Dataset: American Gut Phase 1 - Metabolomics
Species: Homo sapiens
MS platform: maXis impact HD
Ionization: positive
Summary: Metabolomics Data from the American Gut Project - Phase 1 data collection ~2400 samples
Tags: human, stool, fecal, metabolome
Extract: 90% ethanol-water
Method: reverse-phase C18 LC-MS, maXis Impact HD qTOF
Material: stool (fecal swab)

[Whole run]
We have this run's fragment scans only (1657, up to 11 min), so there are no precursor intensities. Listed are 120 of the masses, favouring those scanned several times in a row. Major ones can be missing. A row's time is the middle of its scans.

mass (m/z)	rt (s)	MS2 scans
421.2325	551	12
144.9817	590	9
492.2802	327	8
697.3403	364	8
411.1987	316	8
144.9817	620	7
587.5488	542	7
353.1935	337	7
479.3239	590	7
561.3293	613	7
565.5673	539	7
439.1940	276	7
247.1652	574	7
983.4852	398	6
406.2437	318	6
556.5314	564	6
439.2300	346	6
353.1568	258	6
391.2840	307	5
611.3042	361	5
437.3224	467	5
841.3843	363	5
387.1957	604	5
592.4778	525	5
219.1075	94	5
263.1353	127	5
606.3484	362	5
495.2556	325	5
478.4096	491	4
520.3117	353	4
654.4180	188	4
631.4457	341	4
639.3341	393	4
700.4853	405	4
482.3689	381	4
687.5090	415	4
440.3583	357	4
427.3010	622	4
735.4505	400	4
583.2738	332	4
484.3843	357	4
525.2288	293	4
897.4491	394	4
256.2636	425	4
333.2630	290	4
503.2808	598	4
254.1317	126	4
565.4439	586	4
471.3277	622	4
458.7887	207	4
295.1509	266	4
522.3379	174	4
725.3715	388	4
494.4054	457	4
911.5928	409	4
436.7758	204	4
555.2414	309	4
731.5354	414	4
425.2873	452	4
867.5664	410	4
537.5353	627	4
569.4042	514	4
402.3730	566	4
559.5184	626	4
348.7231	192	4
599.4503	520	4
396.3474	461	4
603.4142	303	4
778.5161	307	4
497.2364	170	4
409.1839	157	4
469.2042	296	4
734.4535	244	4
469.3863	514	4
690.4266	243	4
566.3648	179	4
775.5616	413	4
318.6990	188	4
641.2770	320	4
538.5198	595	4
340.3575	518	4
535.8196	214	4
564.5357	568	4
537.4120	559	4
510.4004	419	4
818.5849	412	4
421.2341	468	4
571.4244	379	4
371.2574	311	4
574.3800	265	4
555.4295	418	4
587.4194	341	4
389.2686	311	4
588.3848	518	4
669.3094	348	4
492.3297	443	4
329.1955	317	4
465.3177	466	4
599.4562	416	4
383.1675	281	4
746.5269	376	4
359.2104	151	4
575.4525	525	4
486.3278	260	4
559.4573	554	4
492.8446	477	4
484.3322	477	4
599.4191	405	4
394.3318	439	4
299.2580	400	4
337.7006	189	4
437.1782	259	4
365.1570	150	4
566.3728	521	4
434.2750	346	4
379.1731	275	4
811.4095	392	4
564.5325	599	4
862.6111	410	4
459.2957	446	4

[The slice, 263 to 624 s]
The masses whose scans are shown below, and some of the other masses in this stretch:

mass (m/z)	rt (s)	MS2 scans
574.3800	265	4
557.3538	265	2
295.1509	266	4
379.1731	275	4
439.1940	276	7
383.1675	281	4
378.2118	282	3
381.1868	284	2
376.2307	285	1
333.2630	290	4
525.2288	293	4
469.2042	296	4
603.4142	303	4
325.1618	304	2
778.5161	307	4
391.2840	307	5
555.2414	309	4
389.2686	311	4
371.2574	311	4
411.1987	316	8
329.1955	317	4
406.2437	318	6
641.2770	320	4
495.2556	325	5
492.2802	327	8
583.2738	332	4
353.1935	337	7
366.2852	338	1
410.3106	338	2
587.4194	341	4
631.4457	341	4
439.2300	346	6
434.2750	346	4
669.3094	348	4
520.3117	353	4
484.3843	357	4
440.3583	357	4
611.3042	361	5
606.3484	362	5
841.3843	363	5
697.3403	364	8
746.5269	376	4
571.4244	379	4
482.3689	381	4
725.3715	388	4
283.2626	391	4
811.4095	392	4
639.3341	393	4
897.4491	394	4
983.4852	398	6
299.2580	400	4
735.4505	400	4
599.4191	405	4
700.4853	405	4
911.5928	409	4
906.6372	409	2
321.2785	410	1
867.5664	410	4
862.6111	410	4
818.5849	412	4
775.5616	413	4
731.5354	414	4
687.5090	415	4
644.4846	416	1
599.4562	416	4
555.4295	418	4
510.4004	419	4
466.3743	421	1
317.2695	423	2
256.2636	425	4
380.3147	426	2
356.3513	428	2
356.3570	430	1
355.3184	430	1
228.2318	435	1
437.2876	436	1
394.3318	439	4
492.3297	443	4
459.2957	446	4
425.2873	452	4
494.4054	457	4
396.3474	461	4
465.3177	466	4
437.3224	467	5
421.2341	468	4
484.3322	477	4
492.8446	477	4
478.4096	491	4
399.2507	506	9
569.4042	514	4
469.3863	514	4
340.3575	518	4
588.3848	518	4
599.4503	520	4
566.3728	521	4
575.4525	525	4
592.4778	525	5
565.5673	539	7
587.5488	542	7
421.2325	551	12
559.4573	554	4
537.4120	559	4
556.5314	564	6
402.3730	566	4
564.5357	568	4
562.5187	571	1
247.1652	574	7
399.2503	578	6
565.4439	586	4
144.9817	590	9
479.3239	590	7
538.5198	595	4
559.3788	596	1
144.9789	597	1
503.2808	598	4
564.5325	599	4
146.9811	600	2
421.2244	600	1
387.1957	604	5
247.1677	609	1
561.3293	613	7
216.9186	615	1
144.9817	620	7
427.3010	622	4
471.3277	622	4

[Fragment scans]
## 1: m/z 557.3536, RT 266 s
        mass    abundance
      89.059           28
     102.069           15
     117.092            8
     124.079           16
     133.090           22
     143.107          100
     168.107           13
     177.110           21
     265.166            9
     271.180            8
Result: The ion is C26H53O12+. (p = 0.93)

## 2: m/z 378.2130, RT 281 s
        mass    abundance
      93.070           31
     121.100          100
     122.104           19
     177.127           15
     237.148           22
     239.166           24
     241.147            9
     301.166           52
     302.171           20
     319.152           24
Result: Ion C17H32NO8+, likely [M+NH4]+ of C17H28O8; structure open. (p = 0.95). Likely class: Carboxylic acids and derivatives.
Chance of each structure for C17H28O8 [M+NH4]+:
  14% [5-acetyloxy-3,3-bis(2-acetyloxyethyl)pentyl] acetate, CC(=O)OCCC(CCOC(C)=O)(CCOC(C)=O)CCOC(C)=O
  11% 4,6,8-triacetyloxynonan-2-yl acetate, CC(=O)OC(C)CC(CC(CC(C)OC(C)=O)OC(C)=O)OC(C)=O
  6% [(2R,3R,4R,5S)-3,4,5-triacetyloxynonan-2-yl] acetate, CCCCC(OC(C)=O)C(OC(C)=O)C(OC(C)=O)C(C)OC(C)=O
  3% CC(=O)OCC(CCCCCC(COC(C)=O)OC(C)=O)OC(C)=O (in silico)
  66% something else

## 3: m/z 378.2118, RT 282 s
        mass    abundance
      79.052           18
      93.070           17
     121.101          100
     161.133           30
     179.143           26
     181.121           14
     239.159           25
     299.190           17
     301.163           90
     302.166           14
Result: Ion C17H32NO8+, likely [M+NH4]+ of C17H28O8; structure open. (p = 0.94). Likely class: Carboxylic acids and derivatives.
Chance of each structure for C17H28O8 [M+NH4]+:
  14% [5-acetyloxy-3,3-bis(2-acetyloxyethyl)pentyl] acetate, CC(=O)OCCC(CCOC(C)=O)(CCOC(C)=O)CCOC(C)=O
  11% 4,6,8-triacetyloxynonan-2-yl acetate, CC(=O)OC(C)CC(CC(CC(C)OC(C)=O)OC(C)=O)OC(C)=O
  6% [(2R,3R,4R,5S)-3,4,5-triacetyloxynonan-2-yl] acetate, CCCCC(OC(C)=O)C(OC(C)=O)C(OC(C)=O)C(C)OC(C)=O
  3% CC(=O)OCC(CCCCCC(COC(C)=O)OC(C)=O)OC(C)=O (in silico)
  66% something else

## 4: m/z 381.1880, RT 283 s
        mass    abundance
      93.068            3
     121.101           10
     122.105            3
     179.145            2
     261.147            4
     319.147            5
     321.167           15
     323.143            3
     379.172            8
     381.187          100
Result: The ion is C18H30NaO7+. (p = 0.93)

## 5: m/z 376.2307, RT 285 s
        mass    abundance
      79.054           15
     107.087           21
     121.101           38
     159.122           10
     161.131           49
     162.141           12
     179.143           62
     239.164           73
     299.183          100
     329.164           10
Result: Ion C18H34NO7+, likely [M+NH4]+ of C18H30O7; structure open. (p = 0.91)

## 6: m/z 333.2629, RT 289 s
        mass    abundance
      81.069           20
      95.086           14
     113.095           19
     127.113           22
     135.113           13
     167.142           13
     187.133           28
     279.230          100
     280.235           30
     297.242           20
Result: Ion C18H37O5+, likely [M+H]+ of C18H36O5; structure open. (p = 0.92).
Chance of each structure for C18H36O5 [M+H]+:
  9% 10,11,12-trihydroxyoctadecanoic acid, CCCCCCC(O)C(O)C(O)CCCCCCCCC(=O)O
  4% 9,11,12-trihydroxyoctadecanoic acid, CCCCCCC(O)C(O)CC(O)CCCCCCCC(=O)O
  4% 9,10,12-trihydroxyoctadecanoic acid, CCCCCCC(O)CC(O)C(O)CCCCCCCC(=O)O
  3% Isophloionolic acid, O=C(O)CCCCCCCC(O)C(O)CCCCCCCCO
  80% something else

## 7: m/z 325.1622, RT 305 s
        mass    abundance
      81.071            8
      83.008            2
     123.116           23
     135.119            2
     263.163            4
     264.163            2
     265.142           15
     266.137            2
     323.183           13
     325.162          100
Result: Ion C15H26NaO6+, likely [M+Na]+ of C15H26O6; structure open. (p = 0.94).
Chance of each structure for C15H26O6 [M+Na]+:
  8% 2,2-bis(acetyloxymethyl)heptyl acetate, CCCCCC(COC(C)=O)(COC(C)=O)COC(C)=O
  8% (3,6-diacetyloxy-2,4-dimethylheptyl) acetate, CC(=O)OCC(C)C(OC(C)=O)C(C)CC(C)OC(C)=O
  84% something else

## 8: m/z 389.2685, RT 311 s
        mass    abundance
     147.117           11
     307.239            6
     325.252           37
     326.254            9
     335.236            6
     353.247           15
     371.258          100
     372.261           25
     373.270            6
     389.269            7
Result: The ion is C24H37O4+. (p = 1.00) Likely class: Steroids and steroid derivatives. Possibly formed in the source.

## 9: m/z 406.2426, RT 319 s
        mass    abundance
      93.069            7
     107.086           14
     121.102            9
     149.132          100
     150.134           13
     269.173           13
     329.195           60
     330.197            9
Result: Ion C19H36NO8+, likely [M+NH4]+ of C19H32O8; structure open. (p = 0.98)

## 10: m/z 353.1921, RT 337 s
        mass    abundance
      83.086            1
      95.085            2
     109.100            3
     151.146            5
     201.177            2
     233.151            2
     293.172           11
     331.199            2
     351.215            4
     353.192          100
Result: Ion C17H30NaO6+, likely [M+Na]+ of C17H30O6; structure open. (p = 0.94).
Chance of each structure for C17H30O6 [M+Na]+:
  11% (3,7-diacetyloxy-2,8-dimethylnonan-5-yl) acetate, CC(=O)OC(CC(OC(C)=O)C(C)C)CC(OC(C)=O)C(C)C
  11% 2,2-bis(acetyloxymethyl)nonyl acetate, CCCCCCCC(COC(C)=O)(COC(C)=O)COC(C)=O
  78% something else

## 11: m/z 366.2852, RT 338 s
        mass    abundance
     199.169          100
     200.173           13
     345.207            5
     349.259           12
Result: Ion C18H40NO6+, likely [M+NH4]+ of C18H36O6; structure open. (p = 0.99).
Chance of each structure for C18H36O6 [M+NH4]+:
  43% 2-[2-[2-(2-hydroxyethoxy)ethoxy]ethoxy]ethyl decanoate, CCCCCCCCCC(=O)OCCOCCOCCOCCO
  57% something else

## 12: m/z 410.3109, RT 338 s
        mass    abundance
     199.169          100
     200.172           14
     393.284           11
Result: Ion C20H44NO7+, likely [M+NH4]+ of C20H40O7; structure open. (p = 0.99).
Chance of each structure for C20H40O7 [M+NH4]+:
  41% CCCCCCCCCC(=O)OCCOCCOCCOCCOCCO
  59% something else

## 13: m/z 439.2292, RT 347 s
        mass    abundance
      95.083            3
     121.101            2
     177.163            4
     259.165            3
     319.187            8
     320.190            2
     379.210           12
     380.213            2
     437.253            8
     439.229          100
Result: Ion C21H36NaO8+, likely [M+Na]+ of C21H36O8; structure open. (p = 0.97) Likely class: Carboxylic acids and derivatives.

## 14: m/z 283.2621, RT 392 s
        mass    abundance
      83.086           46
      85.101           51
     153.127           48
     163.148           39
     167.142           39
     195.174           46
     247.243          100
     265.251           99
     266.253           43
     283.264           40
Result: The ion is C18H35O2+. (p = 1.00)

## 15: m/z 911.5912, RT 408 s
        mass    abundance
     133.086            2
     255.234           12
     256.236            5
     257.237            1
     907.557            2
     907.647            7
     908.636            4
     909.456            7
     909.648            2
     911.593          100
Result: Tentative composition C44H88NaO17+.

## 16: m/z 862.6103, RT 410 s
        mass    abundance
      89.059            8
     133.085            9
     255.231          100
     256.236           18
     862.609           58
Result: [M+NH4]+ of C42H84O16; probably CCCCCCCCCCCCCC(=O)OCCOCCOCCOCCOCCOCCOCCOCCOCCOCCOCCOCCOCCOCCO or a near isomer. (p = 0.78)

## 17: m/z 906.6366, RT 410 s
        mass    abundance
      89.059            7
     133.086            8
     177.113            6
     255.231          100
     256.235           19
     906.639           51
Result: [M+NH4]+ of C44H88O17; probably CCCCCCCCCCCCCC(=O)OCCOCCOCCOCCOCCOCCOCCOCCOCCOCCOCCOCCOCCOCCOCCO or a near isomer. (p = 0.78)

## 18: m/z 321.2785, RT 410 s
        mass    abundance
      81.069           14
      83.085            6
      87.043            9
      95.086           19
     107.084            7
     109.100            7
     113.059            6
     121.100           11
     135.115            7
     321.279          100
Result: The ion is C21H37O2+. (p = 0.99).
Chance of each structure for C21H36O2 [M+H]+:
  26% pregnanediol, CC(O)C1CCC2C3CCC4CC(O)CCC4(C)C3CCC12C
  11% CC(O)C1CCC2C3CCC4CC(C)(O)CCC4C3CCC12C
  5% COC1CCC2(C)C(CCC3C2CCC2(C)C3CCC2(C)O)C1
  5% CC(=CCO)C=C(C)C1C(C)(O)CCC2C(C)(C)CCCC21C
  53% something else

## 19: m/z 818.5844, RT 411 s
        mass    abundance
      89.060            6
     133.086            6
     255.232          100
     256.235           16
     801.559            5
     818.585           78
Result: [M+NH4]+ of C40H80O15; probably CCCCCCCCCCCCCC(=O)OCCOCCOCCOCCOCCOCCOCCOCCOCCOCCOCCOCCOCCO or a near isomer. (p = 0.78) Likely class: Fatty Acyls.

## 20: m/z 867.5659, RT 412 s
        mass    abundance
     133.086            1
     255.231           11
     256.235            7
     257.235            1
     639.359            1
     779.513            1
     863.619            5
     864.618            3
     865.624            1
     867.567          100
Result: Elutes with scan 16, and the two masses fit one molecule, C42H84O16, as [M+NH4]+ there and [M+Na]+ here. The ion is then C42H84NaO16+.

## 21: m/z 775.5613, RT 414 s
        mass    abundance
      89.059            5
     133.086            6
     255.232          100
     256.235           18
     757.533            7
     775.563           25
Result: Tentative composition C39H81O14+. The selected precursor is its M+2 isotope peak. (p = 0.61)

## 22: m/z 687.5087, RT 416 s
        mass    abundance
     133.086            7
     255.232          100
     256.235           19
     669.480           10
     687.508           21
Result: Tentative composition C35H73O12+. The selected precursor is its M+2 isotope peak. (p = 0.73)

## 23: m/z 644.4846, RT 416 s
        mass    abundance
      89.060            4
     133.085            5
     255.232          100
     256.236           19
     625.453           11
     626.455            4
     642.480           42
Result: Tentative composition C34H71KNO7+. Another ion of the same compound would help confirm this. (p = 0.52)

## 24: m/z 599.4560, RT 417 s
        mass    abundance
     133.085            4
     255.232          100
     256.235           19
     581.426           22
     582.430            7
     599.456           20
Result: Tentative composition C31H65O10+. The selected precursor is its M+2 isotope peak. (p = 0.55)

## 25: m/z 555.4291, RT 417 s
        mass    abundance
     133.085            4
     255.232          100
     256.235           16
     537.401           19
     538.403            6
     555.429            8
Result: Tentative composition C29H61O9+. The selected precursor is its M+2 isotope peak. (p = 0.66)

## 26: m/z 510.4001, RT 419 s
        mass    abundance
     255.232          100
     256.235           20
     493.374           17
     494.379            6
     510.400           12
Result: Tentatively CCCCCCCCCCCCCC(=O)OCCOCCOCCOCCOCCOCCO or a related isomer (C26H52O8, [M+NH4]+). (p = 0.60)

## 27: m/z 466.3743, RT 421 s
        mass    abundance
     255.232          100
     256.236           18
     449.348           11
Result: Tentatively CCCCCCCCCCCCCC(=O)OCCOCCOCCOCCOCCO or a related isomer (C24H48O7, [M+NH4]+). (p = 0.67)

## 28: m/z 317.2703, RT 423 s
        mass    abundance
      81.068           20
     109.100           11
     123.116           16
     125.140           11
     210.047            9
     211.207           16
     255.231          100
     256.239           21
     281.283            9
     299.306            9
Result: Tentatively 2-(2-hydroxyethoxy)ethyl tetradecanoate, CCCCCCCCCCCCCC(=O)OCCOCCO or a related isomer (C18H36O4, [M+H]+). (p = 0.70) Likely class: Fatty Acyls. A better scan would help confirm this.

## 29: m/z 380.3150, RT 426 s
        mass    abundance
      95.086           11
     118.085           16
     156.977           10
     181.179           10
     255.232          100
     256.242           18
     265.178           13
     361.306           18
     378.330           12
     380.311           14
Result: The ion is C23H42NO3+. (p = 0.92)

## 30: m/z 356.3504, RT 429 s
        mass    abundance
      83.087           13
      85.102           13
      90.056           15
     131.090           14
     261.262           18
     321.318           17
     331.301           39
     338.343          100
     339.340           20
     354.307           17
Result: Tentative composition C22H46NO2+.

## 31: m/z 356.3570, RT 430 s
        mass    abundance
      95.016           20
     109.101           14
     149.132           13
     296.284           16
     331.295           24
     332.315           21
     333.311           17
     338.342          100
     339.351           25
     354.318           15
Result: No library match. Formula: undetermined. Fragments with one fitting formula: 149.132 C11H17+, 109.101 C8H13+.

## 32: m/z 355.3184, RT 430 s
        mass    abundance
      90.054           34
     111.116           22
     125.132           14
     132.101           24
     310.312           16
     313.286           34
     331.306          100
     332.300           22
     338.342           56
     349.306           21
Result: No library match. Formula: undetermined. Fragments with one fitting formula: 125.132 C9H17+, 111.116 C8H15+, 90.054 C3H8NO2+.

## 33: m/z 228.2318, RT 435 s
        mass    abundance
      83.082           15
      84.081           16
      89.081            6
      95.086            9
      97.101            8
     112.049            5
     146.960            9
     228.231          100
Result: The ion is C14H30NO+. A better scan would help confirm this.

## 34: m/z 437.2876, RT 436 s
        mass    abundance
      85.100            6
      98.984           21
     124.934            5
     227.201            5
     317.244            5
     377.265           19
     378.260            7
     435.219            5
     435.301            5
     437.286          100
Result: Tentative composition C23H42NaO6+. A better scan would help confirm this. (p = 0.78)

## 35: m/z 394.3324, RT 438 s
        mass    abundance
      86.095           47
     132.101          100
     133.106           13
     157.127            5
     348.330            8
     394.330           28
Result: A weak lead: FA 18:2 amide of leucine, C24H43NO3, [M+H]+. (p = 0.63)

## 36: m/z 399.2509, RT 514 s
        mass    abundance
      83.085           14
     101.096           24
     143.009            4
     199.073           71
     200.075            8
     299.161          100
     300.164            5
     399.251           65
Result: Neutral formula C18H39O7P ([M+H]+); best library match Tri(butoxyethyl)phosphate, SMILES CCCCOCCOP(=O)(OCCOCCCC)OCCOCCCC.

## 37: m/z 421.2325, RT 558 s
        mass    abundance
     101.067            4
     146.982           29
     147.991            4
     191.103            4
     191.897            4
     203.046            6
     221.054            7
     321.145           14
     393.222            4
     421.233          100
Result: Tri(butoxyethyl)phosphate, CCCCOCCOP(=O)(OCCOCCCC)OCCOCCCC or a close isomer (C18H39O7P, [M+Na]+). (p = 0.95).
Chance of each structure for C18H39O7P [M+Na]+:
  56% Tri(butoxyethyl)phosphate, CCCCOCCOP(=O)(OCCOCCCC)OCCOCCCC
  44% something else

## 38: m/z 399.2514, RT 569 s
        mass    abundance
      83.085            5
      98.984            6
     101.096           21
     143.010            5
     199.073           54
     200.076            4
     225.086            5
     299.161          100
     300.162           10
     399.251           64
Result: Neutral formula C18H39O7P ([M+H]+); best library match Tri(butoxyethyl)phosphate, SMILES CCCCOCCOP(=O)(OCCOCCCC)OCCOCCCC.

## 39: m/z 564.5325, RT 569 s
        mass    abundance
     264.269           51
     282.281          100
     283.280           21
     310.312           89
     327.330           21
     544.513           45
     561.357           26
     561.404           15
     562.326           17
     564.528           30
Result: Level 3: Cer 18:1;O2/18:1 | C36H69NO3 | [M+H]+.

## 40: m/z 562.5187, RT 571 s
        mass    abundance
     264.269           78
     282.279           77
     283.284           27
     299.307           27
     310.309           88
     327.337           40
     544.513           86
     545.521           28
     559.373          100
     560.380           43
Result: Level 3: Cer 18:1;O2/18:2 | C36H67NO3 | [M+H]+.

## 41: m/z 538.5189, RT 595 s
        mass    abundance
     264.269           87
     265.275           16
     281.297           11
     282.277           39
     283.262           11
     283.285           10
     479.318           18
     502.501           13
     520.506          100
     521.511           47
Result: Lipid: Cer 18:1;O2/16:0 (C34H67NO3, [M+H]+).

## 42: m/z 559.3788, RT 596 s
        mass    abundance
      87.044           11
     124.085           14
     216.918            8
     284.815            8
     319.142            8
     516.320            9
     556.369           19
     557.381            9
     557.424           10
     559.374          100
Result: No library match. Formula: undetermined. Fragments with one fitting formula: 87.044 C4H7O2+.

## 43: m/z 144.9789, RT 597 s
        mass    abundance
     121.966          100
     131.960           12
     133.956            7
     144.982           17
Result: Likely inorganic or metal-containing ion. A better scan would help confirm this. (p = 0.67)

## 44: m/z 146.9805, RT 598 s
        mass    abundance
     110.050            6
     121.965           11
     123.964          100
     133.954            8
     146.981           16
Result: Likely inorganic or metal-containing ion. (p = 0.80)

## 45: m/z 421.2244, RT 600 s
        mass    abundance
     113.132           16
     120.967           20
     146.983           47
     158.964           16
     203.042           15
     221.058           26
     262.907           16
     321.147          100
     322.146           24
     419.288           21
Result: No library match. Formula: undetermined. Fragments with one fitting formula: 113.132 C8H17+.

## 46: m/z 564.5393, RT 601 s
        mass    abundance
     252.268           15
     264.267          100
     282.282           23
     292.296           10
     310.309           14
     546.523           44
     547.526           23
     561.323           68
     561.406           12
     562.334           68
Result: Ion C36H70NO3+, likely [M+H]+ of C36H69NO3; structure open. Much of the strong signal is not assigned to this ion.

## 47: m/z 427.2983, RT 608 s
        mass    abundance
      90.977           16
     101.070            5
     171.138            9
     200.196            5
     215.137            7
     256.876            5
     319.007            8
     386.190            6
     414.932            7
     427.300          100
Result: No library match. Formula: undetermined. Fragments with one fitting formula: 171.138 C10H19O2+, 101.070 C4H9N2O+.

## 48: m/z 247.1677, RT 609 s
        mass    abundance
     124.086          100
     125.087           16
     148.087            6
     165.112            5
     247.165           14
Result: Tentative composition C12H19N6+. (p = 0.74)

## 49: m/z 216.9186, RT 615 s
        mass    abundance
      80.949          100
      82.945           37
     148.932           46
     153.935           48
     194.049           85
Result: Likely inorganic or metal-containing ion. (p = 0.65)

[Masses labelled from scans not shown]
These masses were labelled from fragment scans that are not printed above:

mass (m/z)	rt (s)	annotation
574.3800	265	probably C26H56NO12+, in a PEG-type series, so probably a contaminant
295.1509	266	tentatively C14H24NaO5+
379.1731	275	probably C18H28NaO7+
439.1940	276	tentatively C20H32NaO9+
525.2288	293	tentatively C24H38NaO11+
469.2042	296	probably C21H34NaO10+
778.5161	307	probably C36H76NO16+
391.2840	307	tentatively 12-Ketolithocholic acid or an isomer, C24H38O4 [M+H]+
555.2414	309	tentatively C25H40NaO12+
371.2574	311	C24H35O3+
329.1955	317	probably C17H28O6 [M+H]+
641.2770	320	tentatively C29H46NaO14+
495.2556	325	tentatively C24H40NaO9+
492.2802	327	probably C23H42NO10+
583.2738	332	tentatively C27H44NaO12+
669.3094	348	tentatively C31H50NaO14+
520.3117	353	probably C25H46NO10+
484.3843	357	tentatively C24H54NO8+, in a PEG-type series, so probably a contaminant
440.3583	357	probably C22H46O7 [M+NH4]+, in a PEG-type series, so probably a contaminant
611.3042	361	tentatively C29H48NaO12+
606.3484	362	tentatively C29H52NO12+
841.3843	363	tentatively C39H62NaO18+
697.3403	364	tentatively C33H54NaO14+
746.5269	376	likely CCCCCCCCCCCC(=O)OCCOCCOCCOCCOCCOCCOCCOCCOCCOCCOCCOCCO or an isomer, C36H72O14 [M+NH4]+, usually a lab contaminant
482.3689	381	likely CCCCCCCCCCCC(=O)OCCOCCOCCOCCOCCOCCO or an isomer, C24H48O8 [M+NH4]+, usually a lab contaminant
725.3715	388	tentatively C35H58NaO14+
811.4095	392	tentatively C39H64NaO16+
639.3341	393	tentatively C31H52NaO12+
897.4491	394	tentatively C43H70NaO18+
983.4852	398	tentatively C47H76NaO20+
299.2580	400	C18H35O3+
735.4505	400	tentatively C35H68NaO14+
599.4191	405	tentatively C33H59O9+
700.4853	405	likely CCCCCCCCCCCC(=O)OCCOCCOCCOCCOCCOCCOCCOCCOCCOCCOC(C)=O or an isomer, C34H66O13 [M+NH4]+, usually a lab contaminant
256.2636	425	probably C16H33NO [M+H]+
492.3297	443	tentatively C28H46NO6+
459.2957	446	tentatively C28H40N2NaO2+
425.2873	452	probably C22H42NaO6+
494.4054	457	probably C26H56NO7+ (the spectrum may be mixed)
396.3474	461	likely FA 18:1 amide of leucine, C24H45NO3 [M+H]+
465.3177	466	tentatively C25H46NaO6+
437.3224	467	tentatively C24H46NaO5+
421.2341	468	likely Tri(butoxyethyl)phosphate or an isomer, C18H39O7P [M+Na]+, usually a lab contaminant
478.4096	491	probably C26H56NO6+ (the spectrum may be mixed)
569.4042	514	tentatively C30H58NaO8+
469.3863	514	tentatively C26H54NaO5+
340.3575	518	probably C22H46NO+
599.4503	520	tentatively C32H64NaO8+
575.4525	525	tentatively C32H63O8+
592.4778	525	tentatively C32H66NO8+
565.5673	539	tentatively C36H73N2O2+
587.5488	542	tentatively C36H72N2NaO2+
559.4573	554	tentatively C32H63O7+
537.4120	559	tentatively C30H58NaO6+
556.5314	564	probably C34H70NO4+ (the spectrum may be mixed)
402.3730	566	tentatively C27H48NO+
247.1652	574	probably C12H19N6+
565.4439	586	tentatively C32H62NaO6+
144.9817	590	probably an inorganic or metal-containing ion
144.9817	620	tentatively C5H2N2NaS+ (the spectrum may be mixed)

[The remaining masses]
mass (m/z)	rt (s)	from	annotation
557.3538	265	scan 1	C26H53O12+
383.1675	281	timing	probably [M+Na]+ of the molecule that gives 378.2118 (C17H28O8)
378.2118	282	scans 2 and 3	probably C17H28O8 [M+NH4]+
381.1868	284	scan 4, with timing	probably [M+Na]+ of the molecule that gives 376.2307 (C18H30O7)
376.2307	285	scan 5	probably C18H30O7 [M+NH4]+
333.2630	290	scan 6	probably C18H36O5 [M+H]+
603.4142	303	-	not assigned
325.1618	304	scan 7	probably C15H26O6 [M+Na]+
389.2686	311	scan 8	C24H37O4+
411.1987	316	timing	probably [M+Na]+ of the molecule that gives 406.2437 (C19H32O8)
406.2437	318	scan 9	probably C19H32O8 [M+NH4]+
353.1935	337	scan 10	probably C17H30O6 [M+Na]+
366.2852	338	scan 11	probably C18H36O6 [M+NH4]+
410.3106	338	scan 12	probably C20H40O7 [M+NH4]+
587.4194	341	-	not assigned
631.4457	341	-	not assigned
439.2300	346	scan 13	probably C21H36O8 [M+Na]+
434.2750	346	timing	probably [M+NH4]+ of the molecule that gives 439.2300 (C21H36O8)
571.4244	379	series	likely an ethoxylated polymer, in a series 44.026 Da apart in neutral mass
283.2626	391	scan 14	C18H35O2+
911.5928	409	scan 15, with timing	probably [M+Na]+ of the molecule that gives 906.6372 (C44H88O17), usually a lab contaminant
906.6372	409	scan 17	likely CCCCCCCCCCCCCC(=O)OCCOCCOCCOCCOCCOCCOCCOCCOCCOCCOCCOCCOCCOCCOCCO or an isomer, C44H88O17 [M+NH4]+, usually a lab contaminant
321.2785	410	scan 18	C21H37O2+
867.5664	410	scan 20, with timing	probably [M+Na]+ of the molecule that gives 862.6111 (C42H84O16), usually a lab contaminant
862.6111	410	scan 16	likely CCCCCCCCCCCCCC(=O)OCCOCCOCCOCCOCCOCCOCCOCCOCCOCCOCCOCCOCCOCCO or an isomer, C42H84O16 [M+NH4]+, usually a lab contaminant
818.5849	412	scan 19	likely CCCCCCCCCCCCCC(=O)OCCOCCOCCOCCOCCOCCOCCOCCOCCOCCOCCOCCOCCO or an isomer, C40H80O15 [M+NH4]+, usually a lab contaminant
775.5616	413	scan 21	perhaps an isotope peak of C39H81O14+
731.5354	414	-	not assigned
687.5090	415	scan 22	perhaps an isotope peak of C35H73O12+
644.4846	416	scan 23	tentatively C34H71KNO7+
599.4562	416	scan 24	perhaps an isotope peak of C31H65O10+
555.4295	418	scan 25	perhaps an isotope peak of C29H61O9+
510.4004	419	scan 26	tentatively CCCCCCCCCCCCCC(=O)OCCOCCOCCOCCOCCOCCO or an isomer, C26H52O8 [M+NH4]+, usually a lab contaminant
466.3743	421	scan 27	tentatively CCCCCCCCCCCCCC(=O)OCCOCCOCCOCCOCCO or an isomer, C24H48O7 [M+NH4]+, usually a lab contaminant
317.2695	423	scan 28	tentatively 2-(2-hydroxyethoxy)ethyl tetradecanoate or an isomer, C18H36O4 [M+H]+, usually a lab contaminant
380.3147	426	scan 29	C23H42NO3+
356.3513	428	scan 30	tentatively C22H46NO2+
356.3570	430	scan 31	not assigned
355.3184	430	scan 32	not assigned
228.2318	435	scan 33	probably C14H30NO+
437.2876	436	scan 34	tentatively C23H42NaO6+
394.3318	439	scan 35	tentatively FA 18:2 amide of leucine, C24H43NO3 [M+H]+
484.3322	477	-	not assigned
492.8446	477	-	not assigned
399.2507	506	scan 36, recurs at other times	putatively Tri(butoxyethyl)phosphate, C18H39O7P [M+H]+, usually a lab contaminant (perhaps background, or a peak's tail)
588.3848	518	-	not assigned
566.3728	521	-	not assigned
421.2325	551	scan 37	Tri(butoxyethyl)phosphate or an isomer, C18H39O7P [M+Na]+, usually a lab contaminant
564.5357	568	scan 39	Cer 18:1;O2/18:1, C36H69NO3 [M+H]+
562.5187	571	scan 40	Cer 18:1;O2/18:2, C36H67NO3 [M+H]+
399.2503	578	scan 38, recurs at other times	putatively Tri(butoxyethyl)phosphate, C18H39O7P [M+H]+, usually a lab contaminant (perhaps background, or a peak's tail)
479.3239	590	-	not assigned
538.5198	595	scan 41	Cer 18:1;O2/16:0, C34H67NO3 [M+H]+
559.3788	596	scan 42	not assigned
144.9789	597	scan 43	probably an inorganic or metal-containing ion
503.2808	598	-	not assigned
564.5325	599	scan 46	probably C36H69NO3 [M+H]+ (the spectrum may be mixed)
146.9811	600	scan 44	probably an inorganic or metal-containing ion
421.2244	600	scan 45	not assigned
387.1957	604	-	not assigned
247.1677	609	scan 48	tentatively C12H19N6+
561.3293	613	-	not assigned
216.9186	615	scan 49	probably an inorganic or metal-containing ion
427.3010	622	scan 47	not assigned
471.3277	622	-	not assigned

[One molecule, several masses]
- At 282 s, 2 masses probably come from one molecule, C17H28O8: 378.2118 [M+NH4]+ and 383.1675 [M+Na]+.
- At 285 s, 2 masses probably come from one molecule, C18H30O7: 376.2307 [M+NH4]+ and 381.1868 [M+Na]+.
- At 318 s, 2 masses probably come from one molecule, C19H32O8: 406.2437 [M+NH4]+ and 411.1987 [M+Na]+.
- At 346 s, 2 masses probably come from one molecule, C21H36O8: 439.2300 [M+Na]+ and 434.2750 [M+NH4]+.
- At 409 s, 2 masses probably come from one molecule, likely CCCCCCCCCCCCCC(=O)OCCOCCOCCOCCOCCOCCOCCOCCOCCOCCOCCOCCOCCOCCOCCO or an isomer (C44H88O17), usually a lab contaminant: 906.6372 [M+NH4]+ and 911.5928 [M+Na]+.
- At 410 s, 2 masses probably come from one molecule, likely CCCCCCCCCCCCCC(=O)OCCOCCOCCOCCOCCOCCOCCOCCOCCOCCOCCOCCOCCOCCO or an isomer (C42H84O16), usually a lab contaminant: 862.6111 [M+NH4]+ and 867.5664 [M+Na]+.